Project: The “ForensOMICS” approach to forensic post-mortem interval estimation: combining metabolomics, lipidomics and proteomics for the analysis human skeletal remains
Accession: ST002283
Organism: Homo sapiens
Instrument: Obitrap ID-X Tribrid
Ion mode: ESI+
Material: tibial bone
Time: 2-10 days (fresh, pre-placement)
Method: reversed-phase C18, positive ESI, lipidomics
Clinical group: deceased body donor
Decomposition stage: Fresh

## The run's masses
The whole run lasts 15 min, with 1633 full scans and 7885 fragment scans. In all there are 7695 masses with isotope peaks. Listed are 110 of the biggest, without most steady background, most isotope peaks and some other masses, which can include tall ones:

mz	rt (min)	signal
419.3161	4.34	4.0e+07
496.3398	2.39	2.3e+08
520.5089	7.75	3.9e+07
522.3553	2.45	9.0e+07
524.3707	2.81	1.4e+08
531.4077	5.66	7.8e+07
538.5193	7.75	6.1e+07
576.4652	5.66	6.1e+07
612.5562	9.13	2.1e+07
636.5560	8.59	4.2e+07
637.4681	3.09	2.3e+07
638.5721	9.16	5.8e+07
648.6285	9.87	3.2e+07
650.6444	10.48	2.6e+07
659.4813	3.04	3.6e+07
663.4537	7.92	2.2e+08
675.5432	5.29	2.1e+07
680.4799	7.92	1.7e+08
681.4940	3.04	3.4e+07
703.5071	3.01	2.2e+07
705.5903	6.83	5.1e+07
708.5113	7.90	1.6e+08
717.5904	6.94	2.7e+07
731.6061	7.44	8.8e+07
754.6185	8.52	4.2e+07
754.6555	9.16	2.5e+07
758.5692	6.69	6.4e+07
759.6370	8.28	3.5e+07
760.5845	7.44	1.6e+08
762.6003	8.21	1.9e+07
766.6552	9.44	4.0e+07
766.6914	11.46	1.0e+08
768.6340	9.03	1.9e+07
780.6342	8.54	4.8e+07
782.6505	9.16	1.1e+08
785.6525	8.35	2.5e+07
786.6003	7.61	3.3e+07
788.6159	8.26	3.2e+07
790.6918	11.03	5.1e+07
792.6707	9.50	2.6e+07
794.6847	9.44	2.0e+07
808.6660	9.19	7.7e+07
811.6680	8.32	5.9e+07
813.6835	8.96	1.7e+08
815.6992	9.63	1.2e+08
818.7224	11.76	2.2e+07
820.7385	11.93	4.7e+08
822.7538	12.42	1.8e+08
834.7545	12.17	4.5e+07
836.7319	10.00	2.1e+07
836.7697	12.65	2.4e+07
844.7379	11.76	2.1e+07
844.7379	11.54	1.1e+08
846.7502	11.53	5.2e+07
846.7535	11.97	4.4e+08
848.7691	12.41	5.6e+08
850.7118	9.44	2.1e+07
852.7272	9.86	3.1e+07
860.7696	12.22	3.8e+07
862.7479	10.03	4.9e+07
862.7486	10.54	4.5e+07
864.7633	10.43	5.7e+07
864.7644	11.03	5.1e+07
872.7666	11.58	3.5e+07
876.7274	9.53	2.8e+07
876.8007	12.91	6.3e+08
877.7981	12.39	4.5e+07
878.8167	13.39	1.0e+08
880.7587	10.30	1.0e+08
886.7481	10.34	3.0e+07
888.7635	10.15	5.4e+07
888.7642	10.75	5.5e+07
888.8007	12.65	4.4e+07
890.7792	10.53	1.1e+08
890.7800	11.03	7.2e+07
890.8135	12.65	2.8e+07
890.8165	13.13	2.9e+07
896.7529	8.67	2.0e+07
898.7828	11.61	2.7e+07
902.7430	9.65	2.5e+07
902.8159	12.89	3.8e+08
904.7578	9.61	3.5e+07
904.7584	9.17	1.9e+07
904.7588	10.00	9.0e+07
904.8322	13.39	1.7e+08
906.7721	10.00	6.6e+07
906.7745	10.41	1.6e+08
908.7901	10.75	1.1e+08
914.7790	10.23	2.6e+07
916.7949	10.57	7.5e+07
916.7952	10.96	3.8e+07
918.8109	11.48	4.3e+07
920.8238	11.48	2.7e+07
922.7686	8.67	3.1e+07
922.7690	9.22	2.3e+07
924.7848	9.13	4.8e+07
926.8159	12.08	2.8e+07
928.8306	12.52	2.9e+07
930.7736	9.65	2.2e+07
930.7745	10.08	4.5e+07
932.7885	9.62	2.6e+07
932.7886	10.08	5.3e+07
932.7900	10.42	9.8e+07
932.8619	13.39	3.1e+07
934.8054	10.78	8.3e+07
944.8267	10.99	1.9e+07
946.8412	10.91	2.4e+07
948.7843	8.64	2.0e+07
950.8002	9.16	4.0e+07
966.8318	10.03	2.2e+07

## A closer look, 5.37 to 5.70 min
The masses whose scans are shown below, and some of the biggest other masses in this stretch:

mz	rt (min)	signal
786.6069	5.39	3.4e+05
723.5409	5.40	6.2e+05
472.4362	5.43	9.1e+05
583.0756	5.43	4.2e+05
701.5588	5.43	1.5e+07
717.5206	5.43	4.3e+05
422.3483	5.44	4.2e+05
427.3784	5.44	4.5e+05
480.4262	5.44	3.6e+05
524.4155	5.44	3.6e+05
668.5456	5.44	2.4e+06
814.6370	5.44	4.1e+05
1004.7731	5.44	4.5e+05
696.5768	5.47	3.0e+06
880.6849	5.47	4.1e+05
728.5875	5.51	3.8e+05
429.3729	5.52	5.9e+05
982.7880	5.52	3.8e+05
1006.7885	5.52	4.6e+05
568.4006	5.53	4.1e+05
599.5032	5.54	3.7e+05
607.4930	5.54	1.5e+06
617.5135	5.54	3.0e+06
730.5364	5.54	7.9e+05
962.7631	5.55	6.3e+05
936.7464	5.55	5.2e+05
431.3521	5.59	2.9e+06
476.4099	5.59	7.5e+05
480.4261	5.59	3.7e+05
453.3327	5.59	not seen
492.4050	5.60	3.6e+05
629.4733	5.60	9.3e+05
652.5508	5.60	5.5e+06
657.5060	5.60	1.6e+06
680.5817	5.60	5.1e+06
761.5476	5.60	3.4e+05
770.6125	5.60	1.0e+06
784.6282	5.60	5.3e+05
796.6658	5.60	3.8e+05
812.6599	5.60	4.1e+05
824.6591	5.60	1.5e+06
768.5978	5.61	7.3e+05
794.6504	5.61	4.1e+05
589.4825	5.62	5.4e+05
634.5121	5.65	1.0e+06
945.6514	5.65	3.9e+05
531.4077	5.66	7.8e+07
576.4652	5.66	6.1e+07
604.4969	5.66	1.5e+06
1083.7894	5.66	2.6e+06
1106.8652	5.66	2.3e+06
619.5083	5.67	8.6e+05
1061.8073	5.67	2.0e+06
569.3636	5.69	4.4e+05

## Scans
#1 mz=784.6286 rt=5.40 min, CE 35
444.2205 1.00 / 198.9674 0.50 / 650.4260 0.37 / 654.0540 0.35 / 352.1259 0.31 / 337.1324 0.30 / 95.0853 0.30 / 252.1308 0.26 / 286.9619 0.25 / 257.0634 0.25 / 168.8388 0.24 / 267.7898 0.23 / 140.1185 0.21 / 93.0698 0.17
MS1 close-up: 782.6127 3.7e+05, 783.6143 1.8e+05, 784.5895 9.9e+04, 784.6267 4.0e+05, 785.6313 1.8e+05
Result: By mass alone: 95.0853 C7H11+, 93.0698 C7H9+. Formula: undetermined. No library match.

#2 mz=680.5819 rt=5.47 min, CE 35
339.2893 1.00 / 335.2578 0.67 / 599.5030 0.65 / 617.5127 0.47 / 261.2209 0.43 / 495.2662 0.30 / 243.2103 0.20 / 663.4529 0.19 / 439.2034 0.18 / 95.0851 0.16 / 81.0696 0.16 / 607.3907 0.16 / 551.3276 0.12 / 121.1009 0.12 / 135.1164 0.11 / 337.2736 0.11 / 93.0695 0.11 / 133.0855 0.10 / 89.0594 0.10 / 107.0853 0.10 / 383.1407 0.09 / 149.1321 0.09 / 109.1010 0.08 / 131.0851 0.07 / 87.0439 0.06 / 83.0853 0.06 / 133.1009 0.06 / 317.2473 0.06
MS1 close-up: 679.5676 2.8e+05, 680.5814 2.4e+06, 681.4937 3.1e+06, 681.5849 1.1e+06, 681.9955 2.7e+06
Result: Likely formula C41H74O6 ([M+NH4]+, ion C41H78NO6+). (p = 0.80).
Peak assignments: 81.0696 C6H9+; 83.0853 C6H11+; 87.0439 C4H7O2+; 93.0695 C7H9+; 95.0851 C7H11+; 107.0853 C8H11+; 109.1010 C8H13+; 121.1009 C9H13+; 131.0851 C10H11+; 133.1009 C10H13+; 135.1164 C10H15+; 149.1321 C11H17+; 243.2103 C18H27+; 261.2209 C18H29O+; 317.2473 C21H33O2+; 335.2578 C21H35O3+; 337.2736 C21H37O3+; 339.2893 C21H39O3+; 599.5030 C39H67O4+; 617.5127 C39H69O5+

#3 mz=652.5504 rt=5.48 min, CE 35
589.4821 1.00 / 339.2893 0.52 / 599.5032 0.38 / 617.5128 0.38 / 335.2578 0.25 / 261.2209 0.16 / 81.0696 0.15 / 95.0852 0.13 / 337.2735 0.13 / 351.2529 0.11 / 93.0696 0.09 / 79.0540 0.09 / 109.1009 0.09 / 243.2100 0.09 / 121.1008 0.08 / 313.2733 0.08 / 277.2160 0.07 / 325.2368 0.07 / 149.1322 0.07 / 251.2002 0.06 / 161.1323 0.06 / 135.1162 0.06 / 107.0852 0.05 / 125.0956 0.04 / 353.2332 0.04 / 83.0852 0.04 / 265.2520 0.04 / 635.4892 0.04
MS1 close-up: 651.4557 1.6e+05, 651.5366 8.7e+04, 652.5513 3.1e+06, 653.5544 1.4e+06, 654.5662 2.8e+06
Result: Likely formula C39H70O6 ([M+NH4]+, ion C39H74NO6+). (p = 0.97).
Peak assignments: 79.0540 C6H7+; 81.0696 C6H9+; 83.0852 C6H11+; 93.0696 C7H9+; 95.0852 C7H11+; 107.0852 C8H11+; 109.1009 C8H13+; 121.1008 C9H13+; 125.0956 C8H13O+; 135.1162 C10H15+; 149.1322 C11H17+; 161.1323 C12H17+; 243.2100 C18H27+; 251.2002 C16H27O2+; 261.2209 C18H29O+; 265.2520 C18H33O+; 277.2160 C18H29O2+; 313.2733 C19H37O3+; 325.2368 C19H33O4+; 335.2578 C21H35O3+; 337.2735 C21H37O3+; 339.2893 C21H39O3+; 351.2529 C21H35O4+; 589.4821 C37H65O5+; 599.5032 C39H67O4+ (2 H2O + NH3 lost); 617.5128 C39H69O5+ (H2O + NH3 lost)

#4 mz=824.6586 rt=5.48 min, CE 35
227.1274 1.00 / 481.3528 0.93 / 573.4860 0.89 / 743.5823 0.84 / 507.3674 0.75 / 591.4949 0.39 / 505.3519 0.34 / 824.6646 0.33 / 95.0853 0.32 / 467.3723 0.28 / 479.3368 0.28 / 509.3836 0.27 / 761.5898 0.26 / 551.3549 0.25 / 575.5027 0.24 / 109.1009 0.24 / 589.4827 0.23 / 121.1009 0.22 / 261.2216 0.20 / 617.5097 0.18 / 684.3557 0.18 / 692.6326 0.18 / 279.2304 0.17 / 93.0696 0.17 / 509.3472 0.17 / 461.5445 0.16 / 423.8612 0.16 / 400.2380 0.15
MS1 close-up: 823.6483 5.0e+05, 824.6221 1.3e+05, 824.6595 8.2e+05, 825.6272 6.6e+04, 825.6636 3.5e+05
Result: Ion formula probably C48H90NO9+. (p = 0.58).
Peak assignments: 93.0696 C7H9+; 95.0853 C7H11+; 109.1009 C8H13+; 121.1009 C9H13+; 227.1274 C12H19O4+; 261.2216 C18H29O+; 279.2304 C18H31O2+; 400.2380 C28H32O2+•; 467.3723 C28H51O5+; 479.3368 C28H47O6+; 481.3528 C28H49O6+; 507.3674 C30H51O6+; 509.3472 C29H49O7+; 509.3836 C30H53O6+; 573.4860 C37H65O4+; 575.5027 C37H67O4+; 589.4827 C37H65O5+; 591.4949 C37H67O5+; 692.6326 C47H82NO2+; 743.5823 C46H79O7+; 761.5898 C46H81O8+; 824.6646 C48H90NO9+ precursor

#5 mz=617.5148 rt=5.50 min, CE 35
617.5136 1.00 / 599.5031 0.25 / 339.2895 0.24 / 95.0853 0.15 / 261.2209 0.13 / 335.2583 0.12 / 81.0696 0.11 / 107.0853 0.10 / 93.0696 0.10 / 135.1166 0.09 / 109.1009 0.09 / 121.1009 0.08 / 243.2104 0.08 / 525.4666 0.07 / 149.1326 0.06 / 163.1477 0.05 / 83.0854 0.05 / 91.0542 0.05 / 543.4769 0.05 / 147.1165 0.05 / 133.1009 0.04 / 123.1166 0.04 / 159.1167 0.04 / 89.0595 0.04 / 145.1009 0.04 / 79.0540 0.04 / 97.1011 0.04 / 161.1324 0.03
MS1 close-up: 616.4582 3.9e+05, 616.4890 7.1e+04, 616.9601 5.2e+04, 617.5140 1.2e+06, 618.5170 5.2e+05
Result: Ion formula probably C39H69O5+. (p = 0.70).
Peak assignments: 79.0540 C6H7+; 81.0696 C6H9+; 83.0854 C6H11+; 91.0542 C7H7+; 93.0696 C7H9+; 95.0853 C7H11+; 97.1011 C7H13+; 107.0853 C8H11+; 109.1009 C8H13+; 121.1009 C9H13+; 123.1166 C9H15+; 133.1009 C10H13+; 135.1166 C10H15+; 145.1009 C11H13+; 147.1165 C11H15+; 149.1326 C11H17+; 159.1167 C12H15+; 161.1324 C12H17+; 163.1477 C12H19+; 243.2104 C18H27+; 261.2209 C18H29O+; 335.2583 C21H35O3+; 339.2895 C21H39O3+; 525.4666 C36H61O2+ (C3H8O3 lost); 543.4769 C36H63O3+ (C3H6O2 lost); 599.5031 C39H67O4+ (H2O lost); 617.5136 C39H69O5+ precursor

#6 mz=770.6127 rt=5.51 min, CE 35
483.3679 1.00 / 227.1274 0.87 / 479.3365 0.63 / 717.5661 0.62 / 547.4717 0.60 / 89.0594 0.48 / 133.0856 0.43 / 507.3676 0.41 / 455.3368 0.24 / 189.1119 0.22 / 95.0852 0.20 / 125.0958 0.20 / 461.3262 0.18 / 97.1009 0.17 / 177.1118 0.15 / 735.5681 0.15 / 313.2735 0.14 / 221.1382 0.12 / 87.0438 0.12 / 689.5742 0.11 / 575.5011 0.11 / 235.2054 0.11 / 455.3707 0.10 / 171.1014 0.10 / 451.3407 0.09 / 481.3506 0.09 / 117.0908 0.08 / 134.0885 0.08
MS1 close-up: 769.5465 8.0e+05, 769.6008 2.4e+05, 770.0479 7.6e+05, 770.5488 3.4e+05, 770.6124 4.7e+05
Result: By mass alone: 171.1014 C9H15O3+, 133.0856 C6H13O3+, 125.0958 C8H13O+, 117.0908 C6H13O2+, 97.1009 C7H13+, 95.0852 C7H11+, 89.0594 C4H9O2+, 87.0438 C4H7O2+. Commonly read as 133.0856 (polyethylene glycol unit), 89.0594 (polyethylene glycol unit), though other structures fit. Formula: undetermined. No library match. The spectrum may be mixed.

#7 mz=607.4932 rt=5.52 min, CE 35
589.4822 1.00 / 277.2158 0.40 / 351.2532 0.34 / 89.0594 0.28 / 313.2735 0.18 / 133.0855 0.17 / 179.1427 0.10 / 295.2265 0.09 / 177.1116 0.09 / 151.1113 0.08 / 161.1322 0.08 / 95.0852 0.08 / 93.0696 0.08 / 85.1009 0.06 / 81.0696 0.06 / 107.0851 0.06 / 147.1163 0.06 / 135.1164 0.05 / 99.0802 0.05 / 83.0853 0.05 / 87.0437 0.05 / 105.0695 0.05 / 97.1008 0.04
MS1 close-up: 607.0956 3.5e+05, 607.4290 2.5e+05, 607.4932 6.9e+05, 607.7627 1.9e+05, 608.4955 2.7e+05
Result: Ion formula probably C37H67O6+. The spectrum may be mixed.
Peak assignments: 81.0696 C6H9+; 83.0853 C6H11+; 85.1009 C6H13+; 87.0437 C4H7O2+; 93.0696 C7H9+; 95.0852 C7H11+; 97.1008 C7H13+; 99.0802 C6H11O+; 105.0695 C8H9+; 107.0851 C8H11+; 135.1164 C10H15+; 147.1163 C11H15+; 151.1113 C10H15O+; 161.1322 C12H17+; 179.1427 C12H19O+; 277.2158 C18H29O2+; 295.2265 C18H31O3+; 313.2735 C19H37O3+; 351.2532 C21H35O4+; 589.4822 C37H65O5+ (H2O lost)

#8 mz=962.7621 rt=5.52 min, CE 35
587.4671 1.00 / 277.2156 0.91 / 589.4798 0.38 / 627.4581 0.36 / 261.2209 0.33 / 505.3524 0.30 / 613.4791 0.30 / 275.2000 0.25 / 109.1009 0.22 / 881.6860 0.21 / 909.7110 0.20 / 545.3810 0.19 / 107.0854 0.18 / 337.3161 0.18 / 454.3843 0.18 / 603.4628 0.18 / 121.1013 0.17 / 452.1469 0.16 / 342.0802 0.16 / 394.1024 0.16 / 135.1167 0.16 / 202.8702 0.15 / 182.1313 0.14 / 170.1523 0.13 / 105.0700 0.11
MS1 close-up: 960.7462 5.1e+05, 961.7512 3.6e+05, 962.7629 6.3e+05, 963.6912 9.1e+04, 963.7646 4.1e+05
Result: By mass alone: 135.1167 C10H15+, 121.1013 C9H13+, 109.1009 C8H13+, 107.0854 C8H11+, 105.0700 C8H9+. Formula: undetermined. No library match.

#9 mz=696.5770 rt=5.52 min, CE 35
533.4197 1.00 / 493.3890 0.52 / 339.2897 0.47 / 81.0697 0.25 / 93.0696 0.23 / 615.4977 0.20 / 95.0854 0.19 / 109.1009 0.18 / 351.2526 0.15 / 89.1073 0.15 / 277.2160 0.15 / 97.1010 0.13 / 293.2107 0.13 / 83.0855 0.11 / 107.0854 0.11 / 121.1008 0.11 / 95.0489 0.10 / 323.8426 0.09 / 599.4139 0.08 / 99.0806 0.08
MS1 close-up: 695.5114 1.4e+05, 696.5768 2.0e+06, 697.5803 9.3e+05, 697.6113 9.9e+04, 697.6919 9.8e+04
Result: Ion formula probably C41H78NO7+. This scan alone may not settle the call. (p = 0.69).
Peak assignments: 81.0697 C6H9+; 83.0855 C6H11+; 93.0696 C7H9+; 95.0489 C6H7O+; 95.0854 C7H11+; 97.1010 C7H13+; 99.0806 C6H11O+; 107.0854 C8H11+; 109.1009 C8H13+; 121.1008 C9H13+; 277.2160 C18H29O2+; 293.2107 C18H29O3+; 339.2897 C21H39O3+; 351.2526 C21H35O4+; 493.3890 C30H53O5+; 615.4977 C39H67O5+

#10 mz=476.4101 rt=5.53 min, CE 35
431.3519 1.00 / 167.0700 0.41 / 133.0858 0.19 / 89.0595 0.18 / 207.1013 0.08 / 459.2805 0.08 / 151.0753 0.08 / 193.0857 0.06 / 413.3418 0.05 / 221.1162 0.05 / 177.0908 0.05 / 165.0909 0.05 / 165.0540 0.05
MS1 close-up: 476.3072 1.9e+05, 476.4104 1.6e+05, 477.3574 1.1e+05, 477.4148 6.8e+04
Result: Ion formula probably C30H54NO3+. This spectrum alone may not be enough to confirm it. (p = 0.81) The spectrum may be mixed.
Peak assignments: 151.0753 C9H11O2+; 165.0540 C9H9O3+; 165.0909 C10H13O2+; 167.0700 C9H11O3+; 177.0908 C11H13O2+; 193.0857 C11H13O3+; 207.1013 C12H15O3+; 221.1162 C13H17O3+; 413.3418 C28H45O2+; 431.3519 C28H47O3+ (C2H7N lost)

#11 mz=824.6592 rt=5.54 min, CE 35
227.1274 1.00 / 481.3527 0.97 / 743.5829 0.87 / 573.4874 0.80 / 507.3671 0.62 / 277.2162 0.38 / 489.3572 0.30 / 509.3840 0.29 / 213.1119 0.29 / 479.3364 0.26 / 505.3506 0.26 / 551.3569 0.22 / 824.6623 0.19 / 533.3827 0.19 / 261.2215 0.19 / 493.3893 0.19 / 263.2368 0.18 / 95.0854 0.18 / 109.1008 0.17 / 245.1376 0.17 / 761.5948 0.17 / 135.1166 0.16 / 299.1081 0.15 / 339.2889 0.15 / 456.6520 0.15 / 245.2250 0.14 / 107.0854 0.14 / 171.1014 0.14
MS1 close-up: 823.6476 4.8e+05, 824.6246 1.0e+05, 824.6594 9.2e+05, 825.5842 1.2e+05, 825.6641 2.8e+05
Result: Ion formula probably C48H90NO9+. (p = 0.58).
Peak assignments: 95.0854 C7H11+; 107.0854 C8H11+; 109.1008 C8H13+; 135.1166 C10H15+; 171.1014 C9H15O3+; 213.1119 C11H17O4+; 227.1274 C12H19O4+; 245.1376 C12H21O5+; 245.2250 C18H29+; 261.2215 C18H29O+; 263.2368 C18H31O+; 277.2162 C18H29O2+; 339.2889 C21H39O3+; 479.3364 C28H47O6+; 481.3527 C28H49O6+; 493.3893 C30H53O5+; 507.3671 C30H51O6+; 509.3840 C30H53O6+; 573.4874 C37H65O4+; 743.5829 C46H79O7+; 824.6623 C48H90NO9+ precursor

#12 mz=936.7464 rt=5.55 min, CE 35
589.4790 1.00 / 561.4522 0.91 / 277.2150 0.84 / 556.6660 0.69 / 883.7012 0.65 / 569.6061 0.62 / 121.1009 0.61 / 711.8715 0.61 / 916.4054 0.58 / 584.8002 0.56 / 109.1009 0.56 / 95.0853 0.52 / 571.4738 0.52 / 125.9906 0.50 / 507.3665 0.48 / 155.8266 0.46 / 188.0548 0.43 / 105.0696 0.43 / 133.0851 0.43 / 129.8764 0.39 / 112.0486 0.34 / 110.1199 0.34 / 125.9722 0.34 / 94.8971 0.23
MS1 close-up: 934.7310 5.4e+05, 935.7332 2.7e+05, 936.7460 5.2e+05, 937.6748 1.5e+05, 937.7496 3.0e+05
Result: By mass alone: 121.1009 C9H13+, 109.1009 C8H13+, 105.0696 C8H9+, 95.0853 C7H11+. Formula: undetermined. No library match.

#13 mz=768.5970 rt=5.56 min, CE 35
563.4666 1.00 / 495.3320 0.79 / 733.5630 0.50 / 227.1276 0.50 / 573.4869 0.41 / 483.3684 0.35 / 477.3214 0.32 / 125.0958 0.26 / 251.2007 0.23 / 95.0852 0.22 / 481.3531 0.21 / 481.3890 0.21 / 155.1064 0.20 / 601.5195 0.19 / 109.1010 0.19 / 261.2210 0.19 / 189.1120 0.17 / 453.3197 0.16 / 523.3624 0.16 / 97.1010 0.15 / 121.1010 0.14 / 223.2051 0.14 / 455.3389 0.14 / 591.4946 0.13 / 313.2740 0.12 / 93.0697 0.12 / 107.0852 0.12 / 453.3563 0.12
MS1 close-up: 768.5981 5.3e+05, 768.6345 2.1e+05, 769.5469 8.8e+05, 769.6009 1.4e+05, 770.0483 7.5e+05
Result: By mass alone: 155.1064 C9H15O2+, 125.0958 C8H13O+, 121.1010 C9H13+, 109.1010 C8H13+, 107.0852 C8H11+, 97.1010 C7H13+, 95.0852 C7H11+, 93.0697 C7H9+. Formula: undetermined. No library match.

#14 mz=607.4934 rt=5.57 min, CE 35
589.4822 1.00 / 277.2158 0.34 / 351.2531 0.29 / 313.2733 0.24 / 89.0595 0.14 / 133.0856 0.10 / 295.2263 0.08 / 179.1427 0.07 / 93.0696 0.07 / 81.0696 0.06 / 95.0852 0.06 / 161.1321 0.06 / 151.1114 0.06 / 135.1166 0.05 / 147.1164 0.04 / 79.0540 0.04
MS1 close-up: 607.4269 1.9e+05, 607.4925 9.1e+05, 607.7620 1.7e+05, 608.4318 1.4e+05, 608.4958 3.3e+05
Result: Ion formula probably C37H67O6+.
Peak assignments: 79.0540 C6H7+; 81.0696 C6H9+; 93.0696 C7H9+; 95.0852 C7H11+; 135.1166 C10H15+; 147.1164 C11H15+; 151.1114 C10H15O+; 161.1321 C12H17+; 179.1427 C12H19O+; 277.2158 C18H29O2+; 295.2263 C18H31O3+; 313.2733 C19H37O3+; 351.2531 C21H35O4+; 589.4822 C37H65O5+ (H2O lost)

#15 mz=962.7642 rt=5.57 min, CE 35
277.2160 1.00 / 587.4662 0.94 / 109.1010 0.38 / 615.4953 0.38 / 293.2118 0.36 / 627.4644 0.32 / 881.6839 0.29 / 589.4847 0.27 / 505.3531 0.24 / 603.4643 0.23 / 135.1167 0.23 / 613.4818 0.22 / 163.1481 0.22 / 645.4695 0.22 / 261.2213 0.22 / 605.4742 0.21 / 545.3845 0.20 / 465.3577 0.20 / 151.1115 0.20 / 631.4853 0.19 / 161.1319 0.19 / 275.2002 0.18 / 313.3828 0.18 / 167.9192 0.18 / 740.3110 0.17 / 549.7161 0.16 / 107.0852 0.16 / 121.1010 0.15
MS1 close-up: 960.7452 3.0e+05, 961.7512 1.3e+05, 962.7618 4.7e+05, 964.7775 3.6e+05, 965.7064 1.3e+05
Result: By mass alone: 163.1481 C12H19+, 161.1319 C12H17+, 151.1115 C10H15O+, 135.1167 C10H15+, 121.1010 C9H13+, 109.1010 C8H13+, 107.0852 C8H11+. Formula: undetermined. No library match.

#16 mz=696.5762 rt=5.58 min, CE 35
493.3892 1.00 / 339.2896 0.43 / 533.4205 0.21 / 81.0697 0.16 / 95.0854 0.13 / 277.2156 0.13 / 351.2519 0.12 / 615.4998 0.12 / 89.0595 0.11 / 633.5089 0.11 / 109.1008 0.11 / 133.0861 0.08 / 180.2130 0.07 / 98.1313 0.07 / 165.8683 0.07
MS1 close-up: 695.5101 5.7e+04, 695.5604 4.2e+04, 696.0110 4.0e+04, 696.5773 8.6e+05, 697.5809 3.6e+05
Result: Ion formula probably C41H78NO7+. (p = 0.70).
Peak assignments: 81.0697 C6H9+; 95.0854 C7H11+; 109.1008 C8H13+; 277.2156 C18H29O2+; 339.2896 C21H39O3+; 351.2519 C21H35O4+; 493.3892 C30H53O5+; 633.5089 C39H69O6+

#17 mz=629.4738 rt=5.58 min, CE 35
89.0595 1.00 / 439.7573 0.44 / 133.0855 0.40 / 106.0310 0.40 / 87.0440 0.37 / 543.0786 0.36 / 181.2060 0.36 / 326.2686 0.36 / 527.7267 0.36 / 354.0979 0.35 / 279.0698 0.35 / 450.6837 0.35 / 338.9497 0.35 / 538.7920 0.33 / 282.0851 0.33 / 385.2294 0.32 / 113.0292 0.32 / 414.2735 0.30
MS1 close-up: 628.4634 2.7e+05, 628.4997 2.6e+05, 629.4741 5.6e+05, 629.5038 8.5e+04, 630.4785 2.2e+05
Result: Ion formula C37H66NaO6+; adduct and structure open. This ion alone may not settle the call. Some main peaks are unassigned, so the spectrum may be mixed.

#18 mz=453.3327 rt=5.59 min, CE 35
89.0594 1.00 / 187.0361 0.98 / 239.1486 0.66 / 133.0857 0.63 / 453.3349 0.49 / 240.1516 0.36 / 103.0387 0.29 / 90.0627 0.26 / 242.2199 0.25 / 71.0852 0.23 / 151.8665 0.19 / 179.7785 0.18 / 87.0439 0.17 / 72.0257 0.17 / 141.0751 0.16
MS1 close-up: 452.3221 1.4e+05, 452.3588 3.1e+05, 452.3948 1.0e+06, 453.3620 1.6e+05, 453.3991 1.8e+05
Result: Ion formula probably C28H46NaO3+. This ion alone may not settle the call. (p = 0.71).
Peak assignments: 71.0852 C5H11+; 87.0439 C4H7O2+; 103.0387 C4H7O3+; 187.0361 C9H8NaO3+; 453.3349 C28H46NaO3+ precursor

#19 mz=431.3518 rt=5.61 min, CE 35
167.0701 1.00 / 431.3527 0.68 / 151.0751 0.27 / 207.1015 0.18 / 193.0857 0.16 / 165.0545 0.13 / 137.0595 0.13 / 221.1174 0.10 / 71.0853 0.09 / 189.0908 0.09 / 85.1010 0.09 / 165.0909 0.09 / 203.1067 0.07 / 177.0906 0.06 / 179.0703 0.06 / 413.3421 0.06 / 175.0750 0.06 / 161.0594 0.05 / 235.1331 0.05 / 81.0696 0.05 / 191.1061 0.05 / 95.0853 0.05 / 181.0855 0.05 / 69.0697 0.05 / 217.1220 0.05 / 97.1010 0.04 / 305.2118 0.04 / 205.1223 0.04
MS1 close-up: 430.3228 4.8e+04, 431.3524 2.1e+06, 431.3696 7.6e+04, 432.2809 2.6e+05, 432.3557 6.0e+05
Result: Ion formula C28H47O3+; adduct and structure open. (p = 0.99). Likely class: Prenol lipids.
Peak assignments: 69.0697 C5H9+; 71.0853 C5H11+; 81.0696 C6H9+; 85.1010 C6H13+; 95.0853 C7H11+; 97.1010 C7H13+; 137.0595 C8H9O2+; 151.0751 C9H11O2+; 161.0594 C10H9O2+; 165.0545 C9H9O3+; 165.0909 C10H13O2+; 167.0701 C9H11O3+; 175.0750 C11H11O2+; 177.0906 C11H13O2+; 179.0703 C10H11O3+; 181.0855 C10H13O3+; 189.0908 C12H13O2+; 191.1061 C12H15O2+; 193.0857 C11H13O3+; 203.1067 C13H15O2+; 205.1223 C13H17O2+; 207.1015 C12H15O3+; 217.1220 C14H17O2+; 221.1174 C13H17O3+; 235.1331 C14H19O3+; 413.3421 C28H45O2+ (H2O lost); 431.3527 C28H47O3+ precursor

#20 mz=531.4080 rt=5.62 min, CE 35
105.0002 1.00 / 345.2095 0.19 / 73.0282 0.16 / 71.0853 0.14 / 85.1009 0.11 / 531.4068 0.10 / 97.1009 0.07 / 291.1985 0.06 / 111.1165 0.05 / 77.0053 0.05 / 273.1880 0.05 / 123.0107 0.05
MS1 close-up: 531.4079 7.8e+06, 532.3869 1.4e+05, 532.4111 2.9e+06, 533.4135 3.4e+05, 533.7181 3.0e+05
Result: Ion formula C30H59O5S+; adduct and structure open. (p = 1.00). Likely class: Carboxylic acids and derivatives.
Peak assignments: 71.0853 C5H11+; 73.0282 C3H5O2+; 77.0053 C2H5OS+; 85.1009 C6H13+; 97.1009 C7H13+; 105.0002 C3H5O2S+; 111.1165 C8H15+; 123.0107 C3H7O3S+; 273.1880 C15H29O2S+; 291.1985 C15H31O3S+; 345.2095 C18H33O4S+; 531.4068 C30H59O5S+ precursor

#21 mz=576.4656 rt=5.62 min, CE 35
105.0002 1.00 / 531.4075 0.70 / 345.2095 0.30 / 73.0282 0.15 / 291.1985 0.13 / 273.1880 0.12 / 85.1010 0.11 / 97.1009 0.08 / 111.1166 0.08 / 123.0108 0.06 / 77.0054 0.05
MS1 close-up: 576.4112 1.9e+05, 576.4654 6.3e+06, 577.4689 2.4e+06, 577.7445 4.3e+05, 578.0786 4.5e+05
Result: Ion formula C32H66NO5S+; adduct and structure open. (p = 0.96). Likely class: Carboxylic acids and derivatives.
Peak assignments: 73.0282 C3H5O2+; 77.0054 C2H5OS+; 85.1010 C6H13+; 97.1009 C7H13+; 105.0002 C3H5O2S+; 111.1166 C8H15+; 123.0108 C3H7O3S+; 273.1880 C15H29O2S+; 291.1985 C15H31O3S+; 531.4075 C30H59O5S+ (C2H7N lost)

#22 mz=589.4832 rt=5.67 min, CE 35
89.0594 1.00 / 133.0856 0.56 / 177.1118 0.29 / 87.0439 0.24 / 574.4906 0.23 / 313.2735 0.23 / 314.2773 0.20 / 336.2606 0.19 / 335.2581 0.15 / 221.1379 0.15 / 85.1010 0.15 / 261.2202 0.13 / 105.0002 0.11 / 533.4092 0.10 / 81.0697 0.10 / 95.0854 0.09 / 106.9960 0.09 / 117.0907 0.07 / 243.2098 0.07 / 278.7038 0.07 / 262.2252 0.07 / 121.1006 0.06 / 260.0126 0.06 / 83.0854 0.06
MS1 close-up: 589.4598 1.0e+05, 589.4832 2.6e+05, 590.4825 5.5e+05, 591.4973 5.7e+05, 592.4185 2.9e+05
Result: By mass alone: 133.0856 C6H13O3+, 121.1006 C9H13+, 117.0907 C6H13O2+, 95.0854 C7H11+, 89.0594 C4H9O2+, 87.0439 C4H7O2+, 85.1010 C6H13+, 83.0854 C6H11+, 81.0697 C6H9+. Commonly read as 133.0856 (polyethylene glycol unit), 89.0594 (polyethylene glycol unit), though other structures fit. Formula: undetermined. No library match.

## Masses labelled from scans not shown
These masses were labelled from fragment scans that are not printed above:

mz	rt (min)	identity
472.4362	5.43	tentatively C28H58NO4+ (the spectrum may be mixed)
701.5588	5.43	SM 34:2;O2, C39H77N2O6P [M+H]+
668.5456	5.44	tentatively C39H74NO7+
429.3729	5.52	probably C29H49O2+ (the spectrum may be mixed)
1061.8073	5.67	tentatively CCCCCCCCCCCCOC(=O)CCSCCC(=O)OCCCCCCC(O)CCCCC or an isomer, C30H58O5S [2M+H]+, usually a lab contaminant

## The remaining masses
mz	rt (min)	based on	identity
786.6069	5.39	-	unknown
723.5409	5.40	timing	probably [M+Na]+ of the molecule that gives 701.5588 (SM 34:2;O2)
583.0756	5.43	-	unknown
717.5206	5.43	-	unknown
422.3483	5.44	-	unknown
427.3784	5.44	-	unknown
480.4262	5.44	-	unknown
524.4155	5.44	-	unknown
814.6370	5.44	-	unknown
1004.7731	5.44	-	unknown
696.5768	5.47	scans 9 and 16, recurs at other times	tentatively C41H78NO7+ (perhaps background, or a peak's tail)
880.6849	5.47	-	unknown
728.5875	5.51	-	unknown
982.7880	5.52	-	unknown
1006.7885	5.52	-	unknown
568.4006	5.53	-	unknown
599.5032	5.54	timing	probably an in-source fragment of the molecule that gives 617.5135 (tentatively C39H69O5+)
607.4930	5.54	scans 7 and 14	tentatively C37H67O6+ (the spectrum may be mixed)
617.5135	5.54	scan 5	tentatively C39H69O5+
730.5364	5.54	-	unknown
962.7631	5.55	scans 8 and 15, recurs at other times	unknown (perhaps background, or a peak's tail)
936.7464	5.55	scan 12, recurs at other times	unknown (perhaps background, or a peak's tail)
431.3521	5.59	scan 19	C28H47O3+
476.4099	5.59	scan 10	tentatively C30H54NO3+ (the spectrum may be mixed)
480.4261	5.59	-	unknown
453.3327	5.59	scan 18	tentatively C28H46NaO3+ (not in the survey scan, so doubtful)
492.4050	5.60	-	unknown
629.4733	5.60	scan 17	probably C37H66NaO6+ (the spectrum may be mixed)
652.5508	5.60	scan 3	probably C39H70O6 [M+NH4]+
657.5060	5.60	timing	probably [M+Na]+ of the molecule that gives 652.5508 (C39H70O6)
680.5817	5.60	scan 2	probably C41H74O6 [M+NH4]+
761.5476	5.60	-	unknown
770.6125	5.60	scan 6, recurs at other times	unknown (perhaps background, or a peak's tail)
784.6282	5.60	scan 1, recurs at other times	unknown (perhaps background, or a peak's tail)
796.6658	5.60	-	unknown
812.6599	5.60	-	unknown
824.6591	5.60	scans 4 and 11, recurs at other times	tentatively C48H90NO9+ (perhaps background, or a peak's tail)
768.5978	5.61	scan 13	unknown
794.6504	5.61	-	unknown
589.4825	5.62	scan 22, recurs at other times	unknown (perhaps background, or a peak's tail)
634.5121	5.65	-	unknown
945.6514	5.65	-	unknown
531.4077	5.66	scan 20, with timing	probably [M+H]+ of the molecule that gives 1061.8073 (tentatively CCCCCCCCCCCCOC(=O)CCSCCC(=O)OCCCCCCC(O)CCCCC or an isomer), usually a lab contaminant
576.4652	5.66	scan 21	C32H66NO5S+
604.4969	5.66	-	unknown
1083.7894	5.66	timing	probably [2M+Na]+ of the molecule that gives 1061.8073 (tentatively CCCCCCCCCCCCOC(=O)CCSCCC(=O)OCCCCCCC(O)CCCCC or an isomer), usually a lab contaminant
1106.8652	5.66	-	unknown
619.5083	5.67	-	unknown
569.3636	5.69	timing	probably [M+K]+ of the molecule that gives 1061.8073 (tentatively CCCCCCCCCCCCOC(=O)CCSCCC(=O)OCCCCCCC(O)CCCCC or an isomer), usually a lab contaminant

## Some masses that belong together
- At 5.43 min, 2 masses probably come from one molecule, SM 34:2;O2 (C39H77N2O6P): 701.5588 [M+H]+ and 723.5409 [M+Na]+.
- At 5.60 min, 2 masses probably come from one molecule, C39H70O6: 652.5508 [M+NH4]+ and 657.5060 [M+Na]+.
- At 5.67 min, 4 masses probably come from one molecule, tentatively CCCCCCCCCCCCOC(=O)CCSCCC(=O)OCCCCCCC(O)CCCCC or an isomer (C30H58O5S), usually a lab contaminant: 1061.8073 [2M+H]+, 531.4077 [M+H]+, 569.3636 [M+K]+ and 1083.7894 [2M+Na]+.